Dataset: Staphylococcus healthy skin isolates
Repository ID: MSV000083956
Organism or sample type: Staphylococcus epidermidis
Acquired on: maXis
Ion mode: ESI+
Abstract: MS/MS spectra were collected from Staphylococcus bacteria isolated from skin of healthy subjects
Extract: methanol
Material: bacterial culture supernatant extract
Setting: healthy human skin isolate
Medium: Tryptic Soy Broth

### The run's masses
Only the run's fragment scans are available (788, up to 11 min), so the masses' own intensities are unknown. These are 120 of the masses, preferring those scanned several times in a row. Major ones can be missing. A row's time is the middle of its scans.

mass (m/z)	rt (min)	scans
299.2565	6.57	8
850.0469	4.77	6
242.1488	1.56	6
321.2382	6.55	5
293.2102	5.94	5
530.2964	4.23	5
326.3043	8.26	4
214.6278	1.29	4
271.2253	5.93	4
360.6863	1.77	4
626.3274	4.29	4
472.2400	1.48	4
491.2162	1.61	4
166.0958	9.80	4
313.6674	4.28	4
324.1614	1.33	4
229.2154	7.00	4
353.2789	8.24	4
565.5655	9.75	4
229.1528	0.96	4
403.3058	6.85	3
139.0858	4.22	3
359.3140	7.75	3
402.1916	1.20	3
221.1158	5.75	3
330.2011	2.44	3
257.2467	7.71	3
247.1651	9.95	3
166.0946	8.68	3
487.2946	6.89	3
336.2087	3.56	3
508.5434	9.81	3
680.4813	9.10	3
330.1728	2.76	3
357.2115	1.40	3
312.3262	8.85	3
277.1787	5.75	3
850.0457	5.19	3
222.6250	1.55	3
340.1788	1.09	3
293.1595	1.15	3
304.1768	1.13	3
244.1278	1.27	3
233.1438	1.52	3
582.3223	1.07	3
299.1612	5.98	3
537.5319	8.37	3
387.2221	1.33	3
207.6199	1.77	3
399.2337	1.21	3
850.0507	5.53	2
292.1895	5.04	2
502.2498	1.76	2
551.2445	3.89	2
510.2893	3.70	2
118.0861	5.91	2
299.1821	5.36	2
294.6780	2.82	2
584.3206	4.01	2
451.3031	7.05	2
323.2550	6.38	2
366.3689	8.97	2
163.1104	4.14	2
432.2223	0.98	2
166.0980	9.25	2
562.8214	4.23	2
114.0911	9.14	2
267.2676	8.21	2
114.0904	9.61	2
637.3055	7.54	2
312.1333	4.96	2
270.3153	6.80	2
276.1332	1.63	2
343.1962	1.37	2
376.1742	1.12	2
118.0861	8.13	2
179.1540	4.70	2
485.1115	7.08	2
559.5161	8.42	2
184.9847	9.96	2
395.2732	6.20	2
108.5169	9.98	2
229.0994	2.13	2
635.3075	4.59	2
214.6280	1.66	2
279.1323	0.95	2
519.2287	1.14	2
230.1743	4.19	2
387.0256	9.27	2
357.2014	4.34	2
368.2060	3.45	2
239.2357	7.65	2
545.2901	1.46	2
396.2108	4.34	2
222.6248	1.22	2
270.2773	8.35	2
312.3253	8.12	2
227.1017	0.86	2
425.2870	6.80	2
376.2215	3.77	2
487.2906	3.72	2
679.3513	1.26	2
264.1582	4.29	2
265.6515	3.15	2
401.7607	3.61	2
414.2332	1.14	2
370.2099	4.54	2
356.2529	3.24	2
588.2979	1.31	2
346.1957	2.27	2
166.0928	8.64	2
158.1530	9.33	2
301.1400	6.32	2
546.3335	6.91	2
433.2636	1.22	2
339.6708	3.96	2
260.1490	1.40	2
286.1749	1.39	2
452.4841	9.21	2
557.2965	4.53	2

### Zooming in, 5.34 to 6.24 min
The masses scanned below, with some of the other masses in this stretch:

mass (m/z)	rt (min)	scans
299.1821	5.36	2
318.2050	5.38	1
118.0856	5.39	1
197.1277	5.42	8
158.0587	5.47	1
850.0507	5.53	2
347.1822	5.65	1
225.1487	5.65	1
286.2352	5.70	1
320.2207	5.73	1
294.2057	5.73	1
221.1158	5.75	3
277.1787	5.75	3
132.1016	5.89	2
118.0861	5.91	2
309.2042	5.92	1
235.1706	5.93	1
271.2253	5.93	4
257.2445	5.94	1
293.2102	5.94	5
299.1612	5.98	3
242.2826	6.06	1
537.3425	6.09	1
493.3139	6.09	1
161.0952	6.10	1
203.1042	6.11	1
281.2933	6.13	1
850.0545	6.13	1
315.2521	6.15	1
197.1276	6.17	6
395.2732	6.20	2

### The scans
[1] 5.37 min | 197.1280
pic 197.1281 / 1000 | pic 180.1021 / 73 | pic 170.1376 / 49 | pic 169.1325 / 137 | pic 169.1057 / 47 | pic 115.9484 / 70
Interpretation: Ion C10H17N2O2+, likely [M+H]+ of C10H16N2O2; structure open.
Assigned peaks:
- m/z 169.1325 C9H17N2O+ (CO lost)
- m/z 180.1021 C10H14NO2+ (NH3 lost)
- m/z 197.1281 C10H17N2O2+ (precursor)

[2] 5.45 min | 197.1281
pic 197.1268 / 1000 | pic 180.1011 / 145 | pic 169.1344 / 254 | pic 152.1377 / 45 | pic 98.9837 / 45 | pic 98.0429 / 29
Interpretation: Ion C10H17N2O2+, likely [M+H]+ of C10H16N2O2; structure open.
Assigned peaks:
- m/z 169.1344 C9H17N2O+ (CO lost)
- m/z 180.1011 C10H14NO2+ (NH3 lost)
- m/z 197.1268 C10H17N2O2+ (precursor)

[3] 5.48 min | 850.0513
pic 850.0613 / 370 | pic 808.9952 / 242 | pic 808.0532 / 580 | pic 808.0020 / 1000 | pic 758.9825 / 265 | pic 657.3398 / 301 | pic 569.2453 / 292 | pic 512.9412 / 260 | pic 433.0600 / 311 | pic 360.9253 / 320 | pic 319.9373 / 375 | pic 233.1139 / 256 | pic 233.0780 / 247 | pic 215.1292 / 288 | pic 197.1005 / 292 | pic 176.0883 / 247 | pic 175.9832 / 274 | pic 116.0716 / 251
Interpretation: Mass differences fit C3H6 to 808.0020, C3H9NO2 to 758.9825. Fragments with one fitting formula: 116.0716 C5H10NO2+. No confident formula. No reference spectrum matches.

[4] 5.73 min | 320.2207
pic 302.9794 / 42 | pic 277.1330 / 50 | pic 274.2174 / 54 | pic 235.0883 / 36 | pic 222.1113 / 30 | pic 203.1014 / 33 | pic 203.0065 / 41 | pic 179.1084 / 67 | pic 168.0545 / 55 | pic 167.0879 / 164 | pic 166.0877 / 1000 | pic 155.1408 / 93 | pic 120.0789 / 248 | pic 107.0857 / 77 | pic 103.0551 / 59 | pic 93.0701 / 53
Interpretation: Likely Phe-C10:0, CCCCCCCCCC(=O)NC(Cc1ccccc1)C(=O)O (C19H29NO3, [M+H]+). Likely class: Carboxylic acids and derivatives.
Structure candidates for C19H29NO3 [M+H]+, most likely first:
- Phe-C10:0, CCCCCCCCCC(=O)NC(Cc1ccccc1)C(=O)O (0.74)
- other (0.26)
Assigned peaks:
- m/z 93.0701 C7H9+
- m/z 103.0551 C8H7+
- m/z 107.0857 C8H11+
- m/z 120.0789 C8H10N+ phenylalanine immonium
- m/z 166.0877 C9H12NO2+ (C10H18O lost)
- m/z 179.1084 C11H15O2+ (C8H15NO lost)
- m/z 274.2174 C18H28NO+ (CH2O2 lost)

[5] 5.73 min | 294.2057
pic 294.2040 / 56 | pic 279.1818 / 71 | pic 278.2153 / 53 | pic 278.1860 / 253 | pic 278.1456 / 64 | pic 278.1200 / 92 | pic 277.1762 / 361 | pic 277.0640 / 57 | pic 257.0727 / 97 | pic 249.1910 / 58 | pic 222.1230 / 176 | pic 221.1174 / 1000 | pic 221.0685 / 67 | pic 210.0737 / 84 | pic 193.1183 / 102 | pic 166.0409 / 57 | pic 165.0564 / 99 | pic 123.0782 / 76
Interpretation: Best ion formula, uncertain: C17H28NO3+.
Assigned peaks:
- m/z 221.1174 C13H17O3+ (C4H11N lost)
- m/z 277.1762 C17H25O3+ (NH3 lost)
- m/z 294.2040 C17H28NO3+ (precursor)

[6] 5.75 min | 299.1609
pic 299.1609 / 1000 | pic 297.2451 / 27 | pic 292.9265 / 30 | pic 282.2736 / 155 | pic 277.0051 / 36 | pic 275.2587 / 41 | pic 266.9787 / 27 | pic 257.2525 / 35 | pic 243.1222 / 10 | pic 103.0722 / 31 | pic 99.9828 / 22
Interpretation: Best ion formula, uncertain: C17H24NaO3+. This ion alone may not settle the call.

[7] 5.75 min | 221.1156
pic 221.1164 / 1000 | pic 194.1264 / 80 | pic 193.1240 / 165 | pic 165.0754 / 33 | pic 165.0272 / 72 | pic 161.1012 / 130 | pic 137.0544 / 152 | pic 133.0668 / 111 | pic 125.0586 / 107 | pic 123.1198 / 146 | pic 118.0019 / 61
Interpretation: Composition C13H17O3+; not identified further. A better scan would help confirm this.

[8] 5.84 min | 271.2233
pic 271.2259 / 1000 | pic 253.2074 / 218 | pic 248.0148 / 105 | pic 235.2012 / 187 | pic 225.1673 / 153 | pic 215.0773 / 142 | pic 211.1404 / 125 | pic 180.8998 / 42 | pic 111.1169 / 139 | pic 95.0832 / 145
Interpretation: Best ion formula, uncertain: C16H31O3+. A better scan would help confirm this.

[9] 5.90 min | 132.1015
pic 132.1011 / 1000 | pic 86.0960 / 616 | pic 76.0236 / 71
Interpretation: Ion C6H14NO2+, likely [M+H]+ of C6H13NO2; structure open. Likely class: Carboxylic acids and derivatives. A better scan would help confirm this.
Structure candidates for C6H13NO2 [M+H]+, most likely first:
- 2-(propylamino)propanoic acid, CCCNC(C)C(=O)O (0.09)
- Leucine, CC(C)CC(N)C(=O)O (0.08)
- other (0.83)
Assigned peaks:
- m/z 86.0960 C5H12N+ (CH2O2 lost)
- m/z 132.1011 C6H14NO2+ (precursor)

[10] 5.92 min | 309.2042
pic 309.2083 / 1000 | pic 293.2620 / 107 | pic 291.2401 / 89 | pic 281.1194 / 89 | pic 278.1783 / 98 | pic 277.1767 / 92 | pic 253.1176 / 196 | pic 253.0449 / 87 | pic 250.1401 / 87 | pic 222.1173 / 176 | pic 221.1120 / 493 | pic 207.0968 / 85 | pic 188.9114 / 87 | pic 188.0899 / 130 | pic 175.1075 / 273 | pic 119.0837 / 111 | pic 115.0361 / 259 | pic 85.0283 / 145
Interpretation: Best ion formula, uncertain: C18H29O4+. A better scan would help confirm this. Much of the strong signal is not assigned to this ion.

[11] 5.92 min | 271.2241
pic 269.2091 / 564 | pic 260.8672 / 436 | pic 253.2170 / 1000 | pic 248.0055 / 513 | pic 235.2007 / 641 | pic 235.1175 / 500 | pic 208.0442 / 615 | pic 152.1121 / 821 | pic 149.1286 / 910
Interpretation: Best ion formula, uncertain: C16H31O3+. A better scan would help confirm this.

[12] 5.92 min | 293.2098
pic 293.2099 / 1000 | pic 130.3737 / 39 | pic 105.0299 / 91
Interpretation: Best ion formula, uncertain: C18H29O3+. A better scan would help confirm this.

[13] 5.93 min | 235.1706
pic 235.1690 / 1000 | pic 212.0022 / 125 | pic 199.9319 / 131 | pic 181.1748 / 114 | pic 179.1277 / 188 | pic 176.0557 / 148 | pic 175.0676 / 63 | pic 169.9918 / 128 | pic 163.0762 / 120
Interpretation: Best ion formula, uncertain: C15H23O2+. A better scan would help confirm this.

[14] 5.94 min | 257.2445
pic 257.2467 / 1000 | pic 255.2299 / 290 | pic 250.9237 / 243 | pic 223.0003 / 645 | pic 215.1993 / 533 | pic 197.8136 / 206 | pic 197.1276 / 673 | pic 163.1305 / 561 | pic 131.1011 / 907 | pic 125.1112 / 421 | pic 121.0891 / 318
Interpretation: Best ion formula, uncertain: C16H33O2+. A better scan would help confirm this. Much of the strong signal is not assigned to this ion.

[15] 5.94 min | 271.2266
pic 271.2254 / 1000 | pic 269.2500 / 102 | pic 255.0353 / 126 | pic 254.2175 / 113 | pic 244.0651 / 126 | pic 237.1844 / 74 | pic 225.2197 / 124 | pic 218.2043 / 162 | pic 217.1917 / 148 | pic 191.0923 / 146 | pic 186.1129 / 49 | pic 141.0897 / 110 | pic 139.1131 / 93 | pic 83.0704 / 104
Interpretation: Best ion formula, uncertain: C16H31O3+. A better scan would help confirm this.

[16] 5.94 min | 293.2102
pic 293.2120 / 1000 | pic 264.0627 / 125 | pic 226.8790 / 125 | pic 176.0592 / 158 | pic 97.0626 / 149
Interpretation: Best ion formula, uncertain: C18H29O3+. A better scan would help confirm this.

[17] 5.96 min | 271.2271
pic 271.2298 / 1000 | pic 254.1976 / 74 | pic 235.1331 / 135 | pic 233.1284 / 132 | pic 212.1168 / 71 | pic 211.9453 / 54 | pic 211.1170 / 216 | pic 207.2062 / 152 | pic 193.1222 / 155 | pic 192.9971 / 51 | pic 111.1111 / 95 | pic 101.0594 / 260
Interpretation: Best ion formula, uncertain: C16H31O3+. A better scan would help confirm this.

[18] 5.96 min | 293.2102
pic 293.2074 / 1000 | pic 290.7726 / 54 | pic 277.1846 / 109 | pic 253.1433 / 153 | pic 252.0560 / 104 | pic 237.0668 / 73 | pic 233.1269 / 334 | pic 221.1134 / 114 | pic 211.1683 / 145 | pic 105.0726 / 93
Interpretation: Best ion formula, uncertain: C18H29O3+. A better scan would help confirm this.

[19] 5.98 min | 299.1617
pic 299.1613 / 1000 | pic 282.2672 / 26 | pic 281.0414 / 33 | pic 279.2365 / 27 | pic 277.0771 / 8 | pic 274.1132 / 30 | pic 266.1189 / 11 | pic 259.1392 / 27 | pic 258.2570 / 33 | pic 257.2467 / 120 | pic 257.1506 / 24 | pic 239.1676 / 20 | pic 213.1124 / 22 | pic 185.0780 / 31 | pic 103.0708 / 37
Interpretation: Best ion formula, uncertain: C17H24NaO3+. This ion alone may not settle the call.

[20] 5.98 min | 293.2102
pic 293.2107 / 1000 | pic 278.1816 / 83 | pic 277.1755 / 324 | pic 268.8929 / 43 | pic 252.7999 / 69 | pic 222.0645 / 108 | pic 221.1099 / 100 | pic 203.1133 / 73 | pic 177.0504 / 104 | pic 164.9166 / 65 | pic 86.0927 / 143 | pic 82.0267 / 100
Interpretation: Best ion formula, uncertain: C18H29O3+. A better scan would help confirm this.

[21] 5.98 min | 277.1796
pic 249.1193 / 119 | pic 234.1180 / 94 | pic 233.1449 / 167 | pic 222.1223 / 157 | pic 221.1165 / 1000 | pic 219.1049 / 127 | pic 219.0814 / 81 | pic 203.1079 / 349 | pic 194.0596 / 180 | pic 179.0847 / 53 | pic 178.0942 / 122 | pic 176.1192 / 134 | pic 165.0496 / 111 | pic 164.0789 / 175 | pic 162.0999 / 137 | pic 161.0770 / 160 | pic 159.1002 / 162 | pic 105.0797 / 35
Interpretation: Ion C17H25O3+, likely [M+H]+ of C17H24O3; structure open. A better scan would help confirm this.
Assigned peaks:
- m/z 159.1002 C8H15O3+ (C9H10 lost)
- m/z 179.0847 C14H11+
- m/z 203.1079 C13H15O2+ (C4H10O lost)
- m/z 221.1165 C13H17O3+ (C4H8 lost)

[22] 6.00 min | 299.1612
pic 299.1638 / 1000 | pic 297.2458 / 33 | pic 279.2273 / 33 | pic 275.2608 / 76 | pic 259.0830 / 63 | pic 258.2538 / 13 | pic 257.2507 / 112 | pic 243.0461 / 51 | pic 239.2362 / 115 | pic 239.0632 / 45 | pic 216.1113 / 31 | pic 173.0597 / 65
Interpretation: Best ion formula, uncertain: C17H24NaO3+. This ion alone may not settle the call.

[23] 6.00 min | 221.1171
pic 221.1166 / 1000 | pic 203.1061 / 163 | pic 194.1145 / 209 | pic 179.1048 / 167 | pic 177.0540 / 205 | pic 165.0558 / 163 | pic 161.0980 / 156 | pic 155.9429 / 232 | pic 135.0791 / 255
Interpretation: Best ion formula, uncertain: C13H17O3+.
Structure candidates for C13H16O3 [M+H]+, most likely first:
- CC(=O)Cc1oc2c(c1C)C(=O)CC(C)C2 (0.12)
- 1-hydroxy-5,5-dimethylspiro[5.5]undeca-1,10-diene-3,9-dione, CC1(C)CC(=O)C=C(O)C12C=CC(=O)CC2 (0.04)
- other (0.84)
Assigned peaks:
- m/z 135.0791 C9H11O+ (C4H6O2 lost)
- m/z 165.0558 C9H9O3+ (C4H8 lost)
- m/z 177.0540 C10H9O3+ (C3H8 lost)
- m/z 179.1048 C11H15O2+ (C2H2O lost)
- m/z 203.1061 C13H15O2+ (H2O lost)
- m/z 221.1166 C13H17O3+ (precursor)

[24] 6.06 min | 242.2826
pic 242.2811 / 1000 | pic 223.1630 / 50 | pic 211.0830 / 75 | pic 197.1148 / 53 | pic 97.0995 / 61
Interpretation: Best ion formula, uncertain: C16H36N+.

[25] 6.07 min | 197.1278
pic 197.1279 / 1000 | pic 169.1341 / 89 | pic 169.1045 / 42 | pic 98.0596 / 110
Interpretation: Ion C10H17N2O2+, likely [M+H]+ of C10H16N2O2; structure open.
Structure candidates for C10H16N2O2 [M+H]+, most likely first:
- 1,3,3-trimethyl-4-prop-2-enoylpiperazin-2-one, C=CC(=O)N1CCN(C)C(=O)C1(C)C (0.13)
- other (0.87)
Assigned peaks:
- m/z 98.0596 C5H8NO+ (C5H9NO lost)
- m/z 169.1341 C9H17N2O+ (CO lost)
- m/z 197.1279 C10H17N2O2+ (precursor)

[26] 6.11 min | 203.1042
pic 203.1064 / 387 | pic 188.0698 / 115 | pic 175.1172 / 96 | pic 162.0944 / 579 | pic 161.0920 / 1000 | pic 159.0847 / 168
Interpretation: Best ion formula, uncertain: C13H15O2+. A better scan would help confirm this. Much of the strong signal is not assigned to this ion.

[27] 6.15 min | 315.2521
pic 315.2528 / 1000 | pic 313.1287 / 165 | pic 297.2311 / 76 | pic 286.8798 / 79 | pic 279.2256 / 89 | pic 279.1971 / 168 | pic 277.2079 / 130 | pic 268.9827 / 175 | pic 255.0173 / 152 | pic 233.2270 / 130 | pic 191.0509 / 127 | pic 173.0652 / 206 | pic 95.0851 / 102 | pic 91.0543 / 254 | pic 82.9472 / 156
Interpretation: Best ion formula, uncertain: C18H35O4+. This ion alone may not settle the call.

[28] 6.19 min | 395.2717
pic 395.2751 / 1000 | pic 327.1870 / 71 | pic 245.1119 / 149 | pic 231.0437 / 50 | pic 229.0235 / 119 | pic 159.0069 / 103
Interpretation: Best ion formula, uncertain: C21H40NaO5+. This ion alone may not settle the call.

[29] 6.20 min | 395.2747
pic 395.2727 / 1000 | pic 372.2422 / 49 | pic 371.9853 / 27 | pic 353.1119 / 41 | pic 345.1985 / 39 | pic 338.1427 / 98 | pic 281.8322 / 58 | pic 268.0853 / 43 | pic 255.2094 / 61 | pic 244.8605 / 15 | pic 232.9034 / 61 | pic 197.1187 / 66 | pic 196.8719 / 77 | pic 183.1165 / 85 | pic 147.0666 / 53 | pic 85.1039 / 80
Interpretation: Best ion formula, uncertain: C21H40NaO5+. This ion alone may not settle the call.

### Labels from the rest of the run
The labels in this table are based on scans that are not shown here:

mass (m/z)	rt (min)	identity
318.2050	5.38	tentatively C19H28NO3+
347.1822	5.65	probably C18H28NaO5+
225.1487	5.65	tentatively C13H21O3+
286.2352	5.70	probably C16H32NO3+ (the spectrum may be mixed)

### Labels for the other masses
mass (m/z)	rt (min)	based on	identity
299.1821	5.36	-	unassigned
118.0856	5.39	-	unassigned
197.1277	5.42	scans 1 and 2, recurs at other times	probably C10H16N2O2 [M+H]+ (perhaps background, or a peak's tail)
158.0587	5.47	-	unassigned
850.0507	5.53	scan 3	unassigned
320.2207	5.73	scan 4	likely Phe-C10:0, C19H29NO3 [M+H]+
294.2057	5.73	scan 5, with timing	probably [M+NH4]+ of the molecule that gives 277.1787 (C17H24O3)
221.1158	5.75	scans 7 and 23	probably C13H17O3+
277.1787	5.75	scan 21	probably C17H24O3 [M+H]+
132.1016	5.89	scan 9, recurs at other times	probably C6H13NO2 [M+H]+ (perhaps background, or a peak's tail)
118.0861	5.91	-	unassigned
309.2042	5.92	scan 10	tentatively C18H29O4+ (the spectrum may be mixed)
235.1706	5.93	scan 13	tentatively C15H23O2+
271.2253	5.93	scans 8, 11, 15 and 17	tentatively C16H31O3+
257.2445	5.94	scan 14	tentatively C16H33O2+ (the spectrum may be mixed)
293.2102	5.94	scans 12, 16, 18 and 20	tentatively C18H29O3+
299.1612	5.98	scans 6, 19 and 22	tentatively C17H24NaO3+
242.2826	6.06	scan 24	tentatively C16H36N+
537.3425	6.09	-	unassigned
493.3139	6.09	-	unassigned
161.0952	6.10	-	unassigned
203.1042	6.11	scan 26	tentatively C13H15O2+ (the spectrum may be mixed)
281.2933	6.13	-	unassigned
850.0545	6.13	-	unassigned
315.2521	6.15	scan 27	tentatively C18H35O4+
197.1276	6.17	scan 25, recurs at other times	probably C10H16N2O2 [M+H]+ (perhaps background, or a peak's tail)
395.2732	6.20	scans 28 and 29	tentatively C21H40NaO5+

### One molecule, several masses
- At 5.75 min, 2 masses probably come from one molecule, C17H24O3: 277.1787 [M+H]+ and 294.2057 [M+NH4]+.